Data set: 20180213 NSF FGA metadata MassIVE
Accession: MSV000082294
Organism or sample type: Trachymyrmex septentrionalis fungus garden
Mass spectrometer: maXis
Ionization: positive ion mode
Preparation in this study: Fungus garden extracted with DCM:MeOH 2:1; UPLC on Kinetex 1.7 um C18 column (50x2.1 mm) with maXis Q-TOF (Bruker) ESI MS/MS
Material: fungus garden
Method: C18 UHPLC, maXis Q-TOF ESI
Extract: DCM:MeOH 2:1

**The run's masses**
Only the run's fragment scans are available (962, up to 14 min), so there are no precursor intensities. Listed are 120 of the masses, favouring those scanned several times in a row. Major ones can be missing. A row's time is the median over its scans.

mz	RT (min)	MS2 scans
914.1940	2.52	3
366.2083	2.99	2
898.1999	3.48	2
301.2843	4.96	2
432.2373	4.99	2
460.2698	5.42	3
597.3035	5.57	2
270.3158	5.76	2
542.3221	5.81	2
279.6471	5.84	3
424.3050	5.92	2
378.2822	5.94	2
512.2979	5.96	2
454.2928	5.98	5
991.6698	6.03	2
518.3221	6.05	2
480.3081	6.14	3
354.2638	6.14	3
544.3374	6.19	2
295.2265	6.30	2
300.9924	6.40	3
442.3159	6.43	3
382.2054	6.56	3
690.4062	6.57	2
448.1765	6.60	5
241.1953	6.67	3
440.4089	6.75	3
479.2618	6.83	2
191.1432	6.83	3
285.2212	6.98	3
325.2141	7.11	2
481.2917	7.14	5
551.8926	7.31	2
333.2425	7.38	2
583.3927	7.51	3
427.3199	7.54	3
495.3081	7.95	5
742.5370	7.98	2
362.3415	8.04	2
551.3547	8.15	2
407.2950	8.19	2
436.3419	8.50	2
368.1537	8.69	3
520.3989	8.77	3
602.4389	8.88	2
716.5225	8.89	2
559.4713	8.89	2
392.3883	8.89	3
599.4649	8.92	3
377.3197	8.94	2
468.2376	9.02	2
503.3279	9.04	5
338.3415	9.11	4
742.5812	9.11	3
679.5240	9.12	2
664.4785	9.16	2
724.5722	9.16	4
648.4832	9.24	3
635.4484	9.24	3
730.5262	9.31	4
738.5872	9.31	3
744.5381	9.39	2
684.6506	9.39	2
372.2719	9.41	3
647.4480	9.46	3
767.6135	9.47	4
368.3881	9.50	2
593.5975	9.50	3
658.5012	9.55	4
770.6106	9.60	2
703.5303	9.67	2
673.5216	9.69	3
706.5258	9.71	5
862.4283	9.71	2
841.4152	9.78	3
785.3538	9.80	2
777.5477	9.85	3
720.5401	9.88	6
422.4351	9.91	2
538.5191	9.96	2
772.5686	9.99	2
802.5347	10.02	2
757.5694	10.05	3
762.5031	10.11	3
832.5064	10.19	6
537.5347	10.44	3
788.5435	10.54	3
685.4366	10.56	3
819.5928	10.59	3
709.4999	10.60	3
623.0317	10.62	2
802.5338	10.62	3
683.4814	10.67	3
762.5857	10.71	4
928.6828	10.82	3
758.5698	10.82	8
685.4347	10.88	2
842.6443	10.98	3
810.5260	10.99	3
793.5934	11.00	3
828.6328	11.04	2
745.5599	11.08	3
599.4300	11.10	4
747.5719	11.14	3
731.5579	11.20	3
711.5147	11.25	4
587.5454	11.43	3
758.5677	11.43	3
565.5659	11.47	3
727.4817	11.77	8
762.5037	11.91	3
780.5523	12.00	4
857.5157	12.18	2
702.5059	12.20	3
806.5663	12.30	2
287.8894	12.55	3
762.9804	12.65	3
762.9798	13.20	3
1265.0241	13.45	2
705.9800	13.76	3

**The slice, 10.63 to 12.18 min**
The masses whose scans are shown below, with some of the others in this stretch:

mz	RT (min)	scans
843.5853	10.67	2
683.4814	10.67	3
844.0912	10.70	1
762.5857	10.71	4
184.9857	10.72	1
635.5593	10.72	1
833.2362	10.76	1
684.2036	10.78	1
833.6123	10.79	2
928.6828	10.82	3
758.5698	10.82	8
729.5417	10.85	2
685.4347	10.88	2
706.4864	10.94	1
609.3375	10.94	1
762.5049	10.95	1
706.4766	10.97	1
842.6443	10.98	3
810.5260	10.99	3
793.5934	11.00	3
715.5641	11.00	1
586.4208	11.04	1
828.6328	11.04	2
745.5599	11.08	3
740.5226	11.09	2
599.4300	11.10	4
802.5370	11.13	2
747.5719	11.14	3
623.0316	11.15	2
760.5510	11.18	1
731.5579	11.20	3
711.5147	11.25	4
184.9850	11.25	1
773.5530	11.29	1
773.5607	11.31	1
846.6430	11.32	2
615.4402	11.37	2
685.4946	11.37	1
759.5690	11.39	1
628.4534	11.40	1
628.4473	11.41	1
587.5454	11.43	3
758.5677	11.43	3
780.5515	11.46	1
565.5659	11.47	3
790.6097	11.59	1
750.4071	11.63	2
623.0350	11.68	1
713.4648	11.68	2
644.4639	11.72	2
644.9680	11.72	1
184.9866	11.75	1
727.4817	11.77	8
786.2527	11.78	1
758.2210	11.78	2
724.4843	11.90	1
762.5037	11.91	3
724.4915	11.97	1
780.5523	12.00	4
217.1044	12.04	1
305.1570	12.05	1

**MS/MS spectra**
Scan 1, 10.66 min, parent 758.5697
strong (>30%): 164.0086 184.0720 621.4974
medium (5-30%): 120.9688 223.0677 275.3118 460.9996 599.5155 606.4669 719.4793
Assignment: phosphatidylcholine; PC 34:2; C42H80NO8P; [M+H]+.

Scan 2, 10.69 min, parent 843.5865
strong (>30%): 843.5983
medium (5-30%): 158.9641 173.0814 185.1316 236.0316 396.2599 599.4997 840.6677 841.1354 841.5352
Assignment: Peaks explained: 236.0316 C7H11NO6P+, 185.1316 C14H17+. Best ion formula, uncertain: C45H84N2O10P+.

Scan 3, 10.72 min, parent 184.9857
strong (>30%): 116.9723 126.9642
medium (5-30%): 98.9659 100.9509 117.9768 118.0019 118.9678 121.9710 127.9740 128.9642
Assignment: Likely inorganic or metal-containing ion. Estimated probability 0.80.

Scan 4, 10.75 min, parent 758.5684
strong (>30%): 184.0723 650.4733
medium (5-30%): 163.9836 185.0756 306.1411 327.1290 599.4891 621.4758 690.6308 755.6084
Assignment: Lipid: PC 34:2 (C42H80NO8P, [M+H]+).

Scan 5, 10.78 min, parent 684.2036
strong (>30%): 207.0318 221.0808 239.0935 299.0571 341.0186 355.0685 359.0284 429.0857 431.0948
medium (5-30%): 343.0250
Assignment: Likely siloxane background ion. A better scan would help confirm this. Estimated probability 0.93.

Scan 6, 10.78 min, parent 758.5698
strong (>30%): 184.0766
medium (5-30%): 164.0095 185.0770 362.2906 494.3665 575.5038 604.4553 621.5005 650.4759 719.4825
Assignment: Fragment formulas: 650.4759 C34H69NO8P+, 621.5005 C38H70O4P+, 184.0766 C12H10NO+, 164.0095 C4H7NO4P+. Probably PC 34:2, C42H80NO8P, as [M+H]+. Estimated probability 0.82.

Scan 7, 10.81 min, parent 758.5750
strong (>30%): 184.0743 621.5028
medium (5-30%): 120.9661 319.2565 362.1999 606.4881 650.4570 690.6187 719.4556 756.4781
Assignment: C42H81NO8P+; most likely C42H80NO8P as [M+H]+. No structure assigned. A better scan would help confirm this. Estimated probability 0.84.

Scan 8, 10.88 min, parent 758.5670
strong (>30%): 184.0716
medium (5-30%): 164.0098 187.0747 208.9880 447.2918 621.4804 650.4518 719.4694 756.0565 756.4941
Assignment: Lipid: PC 34:2 (C42H80NO8P, [M+H]+).

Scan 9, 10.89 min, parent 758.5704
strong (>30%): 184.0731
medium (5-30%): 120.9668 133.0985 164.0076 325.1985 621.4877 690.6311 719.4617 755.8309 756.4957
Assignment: phosphatidylcholine; PC 34:2; C42H80NO8P; [M+H]+.

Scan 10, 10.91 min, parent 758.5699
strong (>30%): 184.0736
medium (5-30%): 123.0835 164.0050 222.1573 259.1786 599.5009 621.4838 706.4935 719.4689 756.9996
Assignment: Lipid: PC 34:2 (C42H80NO8P, [M+H]+).

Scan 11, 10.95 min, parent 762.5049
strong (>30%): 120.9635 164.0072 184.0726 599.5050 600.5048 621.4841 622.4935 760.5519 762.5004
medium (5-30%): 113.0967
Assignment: Neutral losses: C2H8NO4P to 621.4841. Best ion formula, uncertain: C41H74NNaO8P+. This ion alone may not settle the call. Estimated probability 0.86.

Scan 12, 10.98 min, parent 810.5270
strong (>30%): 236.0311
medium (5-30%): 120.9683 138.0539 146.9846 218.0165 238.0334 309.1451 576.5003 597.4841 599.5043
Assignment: C42H78NNaO10P+; most likely C42H78NO10P as [M+Na]+. No structure assigned. Estimated probability 0.83. Class: Glycerophospholipids. A better scan would help confirm this.

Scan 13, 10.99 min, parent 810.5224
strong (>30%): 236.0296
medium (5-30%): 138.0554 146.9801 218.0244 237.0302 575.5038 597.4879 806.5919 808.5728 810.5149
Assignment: C42H78NNaO10P+; most likely C42H78NO10P as [M+Na]+. No structure assigned. Estimated probability 0.90. Class: Glycerophospholipids.

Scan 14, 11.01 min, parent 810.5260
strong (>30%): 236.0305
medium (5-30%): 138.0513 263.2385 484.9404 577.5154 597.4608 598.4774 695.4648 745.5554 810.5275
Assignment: C42H78NNaO10P+; most likely C42H78NO10P as [M+Na]+. No structure assigned. Estimated probability 0.83. Class: Glycerophospholipids. A better scan would help confirm this.

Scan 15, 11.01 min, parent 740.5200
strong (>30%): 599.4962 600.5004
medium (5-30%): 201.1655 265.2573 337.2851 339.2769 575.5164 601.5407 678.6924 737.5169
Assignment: Lipid: PE 36:4 (C41H74NO8P, [M+H]+).

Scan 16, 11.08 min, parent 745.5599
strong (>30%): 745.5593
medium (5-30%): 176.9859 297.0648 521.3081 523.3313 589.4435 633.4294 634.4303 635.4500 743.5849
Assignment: Best ion formula, uncertain: C45H77O8+. A better scan would help confirm this.

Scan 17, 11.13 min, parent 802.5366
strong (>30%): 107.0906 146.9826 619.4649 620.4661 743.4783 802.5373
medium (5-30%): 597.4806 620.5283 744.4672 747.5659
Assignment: C44H78NNaO8P+; most likely C44H78NO8P as [M+Na]+. No structure assigned. Estimated probability 0.71. Class: Glycerophospholipids.

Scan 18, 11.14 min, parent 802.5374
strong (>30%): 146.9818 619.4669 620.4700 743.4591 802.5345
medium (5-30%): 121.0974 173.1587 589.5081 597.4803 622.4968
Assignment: Neutral losses: C3H9N to 743.4591. Best ion formula, uncertain: C46H77NO8P+. Estimated probability 0.58. Class: Glycerophospholipids.

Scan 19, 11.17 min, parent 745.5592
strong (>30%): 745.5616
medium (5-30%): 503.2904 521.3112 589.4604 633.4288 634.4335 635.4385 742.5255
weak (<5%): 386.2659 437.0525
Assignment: Best ion formula, uncertain: C45H77O8+.

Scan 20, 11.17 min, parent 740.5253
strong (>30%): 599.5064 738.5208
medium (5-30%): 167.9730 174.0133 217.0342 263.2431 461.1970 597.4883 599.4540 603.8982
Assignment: PE 36:4, C41H74NO8P, [M+H]+; phosphatidylethanolamine by its class-specific fragments.

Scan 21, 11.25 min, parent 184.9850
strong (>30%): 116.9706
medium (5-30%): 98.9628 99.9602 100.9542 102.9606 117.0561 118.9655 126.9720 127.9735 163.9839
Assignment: Likely inorganic or metal-containing ion. A better scan would help confirm this. Estimated probability 0.78.

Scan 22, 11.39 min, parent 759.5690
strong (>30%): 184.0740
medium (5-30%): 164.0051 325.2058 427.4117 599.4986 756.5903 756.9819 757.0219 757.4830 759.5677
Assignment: Probably PC 34:2, C42H80NO8P, as [M+H]+. What was isolated is the M+1 isotope of that ion. Estimated probability 0.85.

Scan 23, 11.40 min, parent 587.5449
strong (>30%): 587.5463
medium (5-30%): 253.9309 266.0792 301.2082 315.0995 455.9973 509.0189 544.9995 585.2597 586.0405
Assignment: Best ion formula, uncertain: C36H72N2NaO2+. This ion alone may not settle the call.

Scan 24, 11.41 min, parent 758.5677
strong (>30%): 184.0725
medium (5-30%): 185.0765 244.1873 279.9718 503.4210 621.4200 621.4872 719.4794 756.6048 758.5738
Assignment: Peaks explained: 503.4210 C29H60O4P+, 184.0725 C5H15NO4P+. [M+H]+ of PC 34:2, C42H80NO8P (rule-based lipid annotation).

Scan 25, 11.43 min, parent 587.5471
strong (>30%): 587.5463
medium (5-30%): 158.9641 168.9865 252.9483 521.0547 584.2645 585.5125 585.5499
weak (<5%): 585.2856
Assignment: Best ion formula, uncertain: C36H72N2NaO2+. This ion alone may not settle the call.

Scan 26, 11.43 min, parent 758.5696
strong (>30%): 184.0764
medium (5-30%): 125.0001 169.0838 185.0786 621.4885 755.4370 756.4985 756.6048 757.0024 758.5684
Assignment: Peaks explained: 184.0764 C12H10NO+, 125.0001 C2H6O4P+. C42H81NO8P+; most likely C42H80NO8P as [M+H]+. No structure assigned. Estimated probability 0.90. Class: Glycerophospholipids.

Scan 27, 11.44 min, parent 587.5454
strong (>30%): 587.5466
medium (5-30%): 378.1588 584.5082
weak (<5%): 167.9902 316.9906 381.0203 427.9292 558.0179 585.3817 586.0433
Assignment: Best ion formula, uncertain: C36H72N2NaO2+. This ion alone may not settle the call.

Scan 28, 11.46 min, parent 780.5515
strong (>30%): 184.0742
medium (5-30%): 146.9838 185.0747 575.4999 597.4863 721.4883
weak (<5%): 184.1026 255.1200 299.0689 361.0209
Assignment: Comes out with scan 24, and the two masses fit one molecule, C42H80NO8P, as [M+H]+ there and [M+Na]+ here. That would make the ion C42H80NNaO8P+.

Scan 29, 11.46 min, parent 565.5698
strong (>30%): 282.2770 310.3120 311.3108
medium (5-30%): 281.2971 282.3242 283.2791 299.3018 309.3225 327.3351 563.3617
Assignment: [M+H]+ of C36H72N2O2; probably N-[2-(hexadecanoylamino)ethyl]octadecanamide, CCCCCCCCCCCCCCCCCC(=O)NCCNC(=O)CCCCCCCCCCCCCCC or a near isomer. Estimated probability 0.74. Class: Fatty Acyls. A better scan would help confirm this.

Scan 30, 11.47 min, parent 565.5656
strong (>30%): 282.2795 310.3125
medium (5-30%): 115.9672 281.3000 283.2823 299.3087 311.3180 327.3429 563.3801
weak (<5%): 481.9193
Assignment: [M+H]+ of C36H72N2O2; probably N-[2-(hexadecanoylamino)ethyl]octadecanamide, CCCCCCCCCCCCCCCCCC(=O)NCCNC(=O)CCCCCCCCCCCCCCC or a near isomer. Estimated probability 0.74. Class: Fatty Acyls. A better scan would help confirm this.

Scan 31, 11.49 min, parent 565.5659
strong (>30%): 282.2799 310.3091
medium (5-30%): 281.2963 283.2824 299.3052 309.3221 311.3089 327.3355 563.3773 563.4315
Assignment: [M+H]+ of C36H72N2O2; probably N-[2-(hexadecanoylamino)ethyl]octadecanamide, CCCCCCCCCCCCCCCCCC(=O)NCCNC(=O)CCCCCCCCCCCCCCC or a near isomer. Estimated probability 0.74. Class: Fatty Acyls. A better scan would help confirm this.

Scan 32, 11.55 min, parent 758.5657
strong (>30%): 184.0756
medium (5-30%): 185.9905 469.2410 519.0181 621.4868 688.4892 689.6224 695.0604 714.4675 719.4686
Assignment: [M+H]+ of PC 34:2, C42H80NO8P. Estimated probability 1.00.

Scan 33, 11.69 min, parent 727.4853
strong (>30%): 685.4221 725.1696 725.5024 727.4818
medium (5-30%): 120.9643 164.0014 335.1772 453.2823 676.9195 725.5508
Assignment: Best ion formula, uncertain: C38H73NaO9P+. This ion alone may not settle the call.

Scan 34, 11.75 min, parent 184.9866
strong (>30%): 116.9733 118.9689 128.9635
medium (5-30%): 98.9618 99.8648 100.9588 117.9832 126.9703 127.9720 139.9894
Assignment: Likely inorganic or metal-containing ion. Estimated probability 0.80.

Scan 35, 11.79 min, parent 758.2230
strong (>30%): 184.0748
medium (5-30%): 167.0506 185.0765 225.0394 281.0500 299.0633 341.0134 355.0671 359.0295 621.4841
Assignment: Likely siloxane background ion. A better scan would help confirm this. Estimated probability 0.93.

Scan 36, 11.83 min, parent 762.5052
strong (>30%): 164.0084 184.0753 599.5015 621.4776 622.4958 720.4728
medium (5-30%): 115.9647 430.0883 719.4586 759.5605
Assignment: Best ion formula, uncertain: C41H74NNaO8P+. Estimated probability 0.58. Class: Glycerophospholipids.

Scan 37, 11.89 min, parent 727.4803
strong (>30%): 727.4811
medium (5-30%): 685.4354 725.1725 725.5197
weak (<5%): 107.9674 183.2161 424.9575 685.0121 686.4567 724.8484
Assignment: Neutral losses: C3H6 to 685.4354.

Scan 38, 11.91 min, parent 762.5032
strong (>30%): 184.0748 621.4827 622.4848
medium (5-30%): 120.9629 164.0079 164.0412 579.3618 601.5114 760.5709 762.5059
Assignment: Neutral losses: C2H8NO4P to 621.4827. Assigned ions: 184.0748 C12H10NO+, 164.0079 C2H8NNaO4P+. Best ion formula, uncertain: C41H74NNaO8P+. Estimated probability 0.75. Class: Glycerophospholipids.

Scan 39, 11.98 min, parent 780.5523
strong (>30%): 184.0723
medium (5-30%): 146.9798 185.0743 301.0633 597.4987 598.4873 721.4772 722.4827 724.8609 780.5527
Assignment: Fragments: 721.4772 C41H70O8P+, 184.0723 C5H15NO4P+. C44H79NO8P+; most likely C44H78NO8P as [M+H]+. No structure assigned. Estimated probability 0.88. Class: Glycerophospholipids.

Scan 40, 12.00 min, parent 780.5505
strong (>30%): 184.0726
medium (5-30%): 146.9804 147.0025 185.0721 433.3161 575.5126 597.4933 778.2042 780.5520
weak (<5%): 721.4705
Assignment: C44H79NO8P+; most likely C44H78NO8P as [M+H]+. No structure assigned. Estimated probability 0.82. Class: Glycerophospholipids.

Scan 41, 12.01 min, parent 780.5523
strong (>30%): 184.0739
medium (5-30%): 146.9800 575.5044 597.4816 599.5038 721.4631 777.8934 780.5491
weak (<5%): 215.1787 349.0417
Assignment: Probably PC 36:5, C44H78NO8P, as [M+H]+. Estimated probability 0.82.

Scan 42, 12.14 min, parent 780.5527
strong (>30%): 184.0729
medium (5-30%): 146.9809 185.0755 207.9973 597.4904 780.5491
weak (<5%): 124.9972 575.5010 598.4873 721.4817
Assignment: Peaks explained: 597.4904 C39H65O4+, 207.9973 C3H8NNaO6P+, 146.9809 C2H5NaO4P+. Best ion formula, uncertain: C42H80NNaO8P+. Estimated probability 0.62. Class: Glycerophospholipids.

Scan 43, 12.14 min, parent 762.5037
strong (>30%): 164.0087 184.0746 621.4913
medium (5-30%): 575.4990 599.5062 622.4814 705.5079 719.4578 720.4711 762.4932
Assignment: Best ion formula, uncertain: C41H74NNaO8P+. Estimated probability 0.73. Class: Glycerophospholipids. A better scan would help confirm this.

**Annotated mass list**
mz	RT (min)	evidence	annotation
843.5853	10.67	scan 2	tentatively C45H84N2O10P+
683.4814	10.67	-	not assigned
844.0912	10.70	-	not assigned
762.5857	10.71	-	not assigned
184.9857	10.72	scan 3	probably an inorganic or metal-containing ion
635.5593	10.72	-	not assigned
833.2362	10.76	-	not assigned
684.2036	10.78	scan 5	probably a siloxane background ion
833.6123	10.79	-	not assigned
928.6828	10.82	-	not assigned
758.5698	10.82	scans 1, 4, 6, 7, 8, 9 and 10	PC 34:2, C42H80NO8P [M+H]+
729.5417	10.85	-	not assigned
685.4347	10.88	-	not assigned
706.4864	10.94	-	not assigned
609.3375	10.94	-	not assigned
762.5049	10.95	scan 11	tentatively C41H74NNaO8P+
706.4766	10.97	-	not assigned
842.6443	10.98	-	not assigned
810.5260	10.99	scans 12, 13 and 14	probably C42H78NO10P [M+Na]+
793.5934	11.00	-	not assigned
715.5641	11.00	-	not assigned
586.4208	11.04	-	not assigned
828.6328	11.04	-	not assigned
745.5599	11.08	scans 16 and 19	tentatively C45H77O8+
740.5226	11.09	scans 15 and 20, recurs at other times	PE 36:4, C41H74NO8P [M+H]+ (perhaps background, or a peak's tail)
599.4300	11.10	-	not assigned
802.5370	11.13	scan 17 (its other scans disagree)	probably C44H78NO8P [M+Na]+
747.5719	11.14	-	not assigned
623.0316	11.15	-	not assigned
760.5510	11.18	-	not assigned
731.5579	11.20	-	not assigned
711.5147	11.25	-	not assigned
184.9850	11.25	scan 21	probably an inorganic or metal-containing ion
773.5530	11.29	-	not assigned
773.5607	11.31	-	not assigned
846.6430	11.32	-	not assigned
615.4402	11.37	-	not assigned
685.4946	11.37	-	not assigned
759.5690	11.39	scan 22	perhaps an isotope peak of C42H81NO8P+
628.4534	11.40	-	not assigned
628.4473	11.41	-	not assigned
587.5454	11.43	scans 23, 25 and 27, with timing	probably [M+Na]+ of the molecule that gives 565.5659 (likely N-[2-(hexadecanoylamino)ethyl]octadecanamide or an isomer), usually a lab contaminant
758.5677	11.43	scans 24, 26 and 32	PC 34:2, C42H80NO8P [M+H]+
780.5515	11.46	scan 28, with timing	probably [M+Na]+ of the molecule that gives 758.5677 (PC 34:2)
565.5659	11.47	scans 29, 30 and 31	likely N-[2-(hexadecanoylamino)ethyl]octadecanamide or an isomer, C36H72N2O2 [M+H]+, usually a lab contaminant
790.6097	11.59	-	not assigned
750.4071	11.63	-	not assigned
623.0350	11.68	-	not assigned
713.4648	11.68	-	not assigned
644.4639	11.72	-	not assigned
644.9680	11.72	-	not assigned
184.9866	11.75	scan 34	probably an inorganic or metal-containing ion
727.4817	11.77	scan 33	tentatively C38H73NaO9P+
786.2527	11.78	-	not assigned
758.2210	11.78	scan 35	probably a siloxane background ion
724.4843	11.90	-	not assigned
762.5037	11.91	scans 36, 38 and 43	tentatively C41H74NNaO8P+
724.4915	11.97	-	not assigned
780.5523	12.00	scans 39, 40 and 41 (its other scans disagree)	likely PC 36:5, C44H78NO8P [M+H]+
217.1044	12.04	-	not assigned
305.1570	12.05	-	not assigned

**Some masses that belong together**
- At 11.43 min, 2 masses probably come from one molecule, PC 34:2 (C42H80NO8P): 758.5677 [M+H]+ and 780.5515 [M+Na]+.
- At 11.47 min, 2 masses probably come from one molecule, likely N-[2-(hexadecanoylamino)ethyl]octadecanamide or an isomer (C36H72N2O2), usually a lab contaminant: 565.5659 [M+H]+ and 587.5454 [M+Na]+.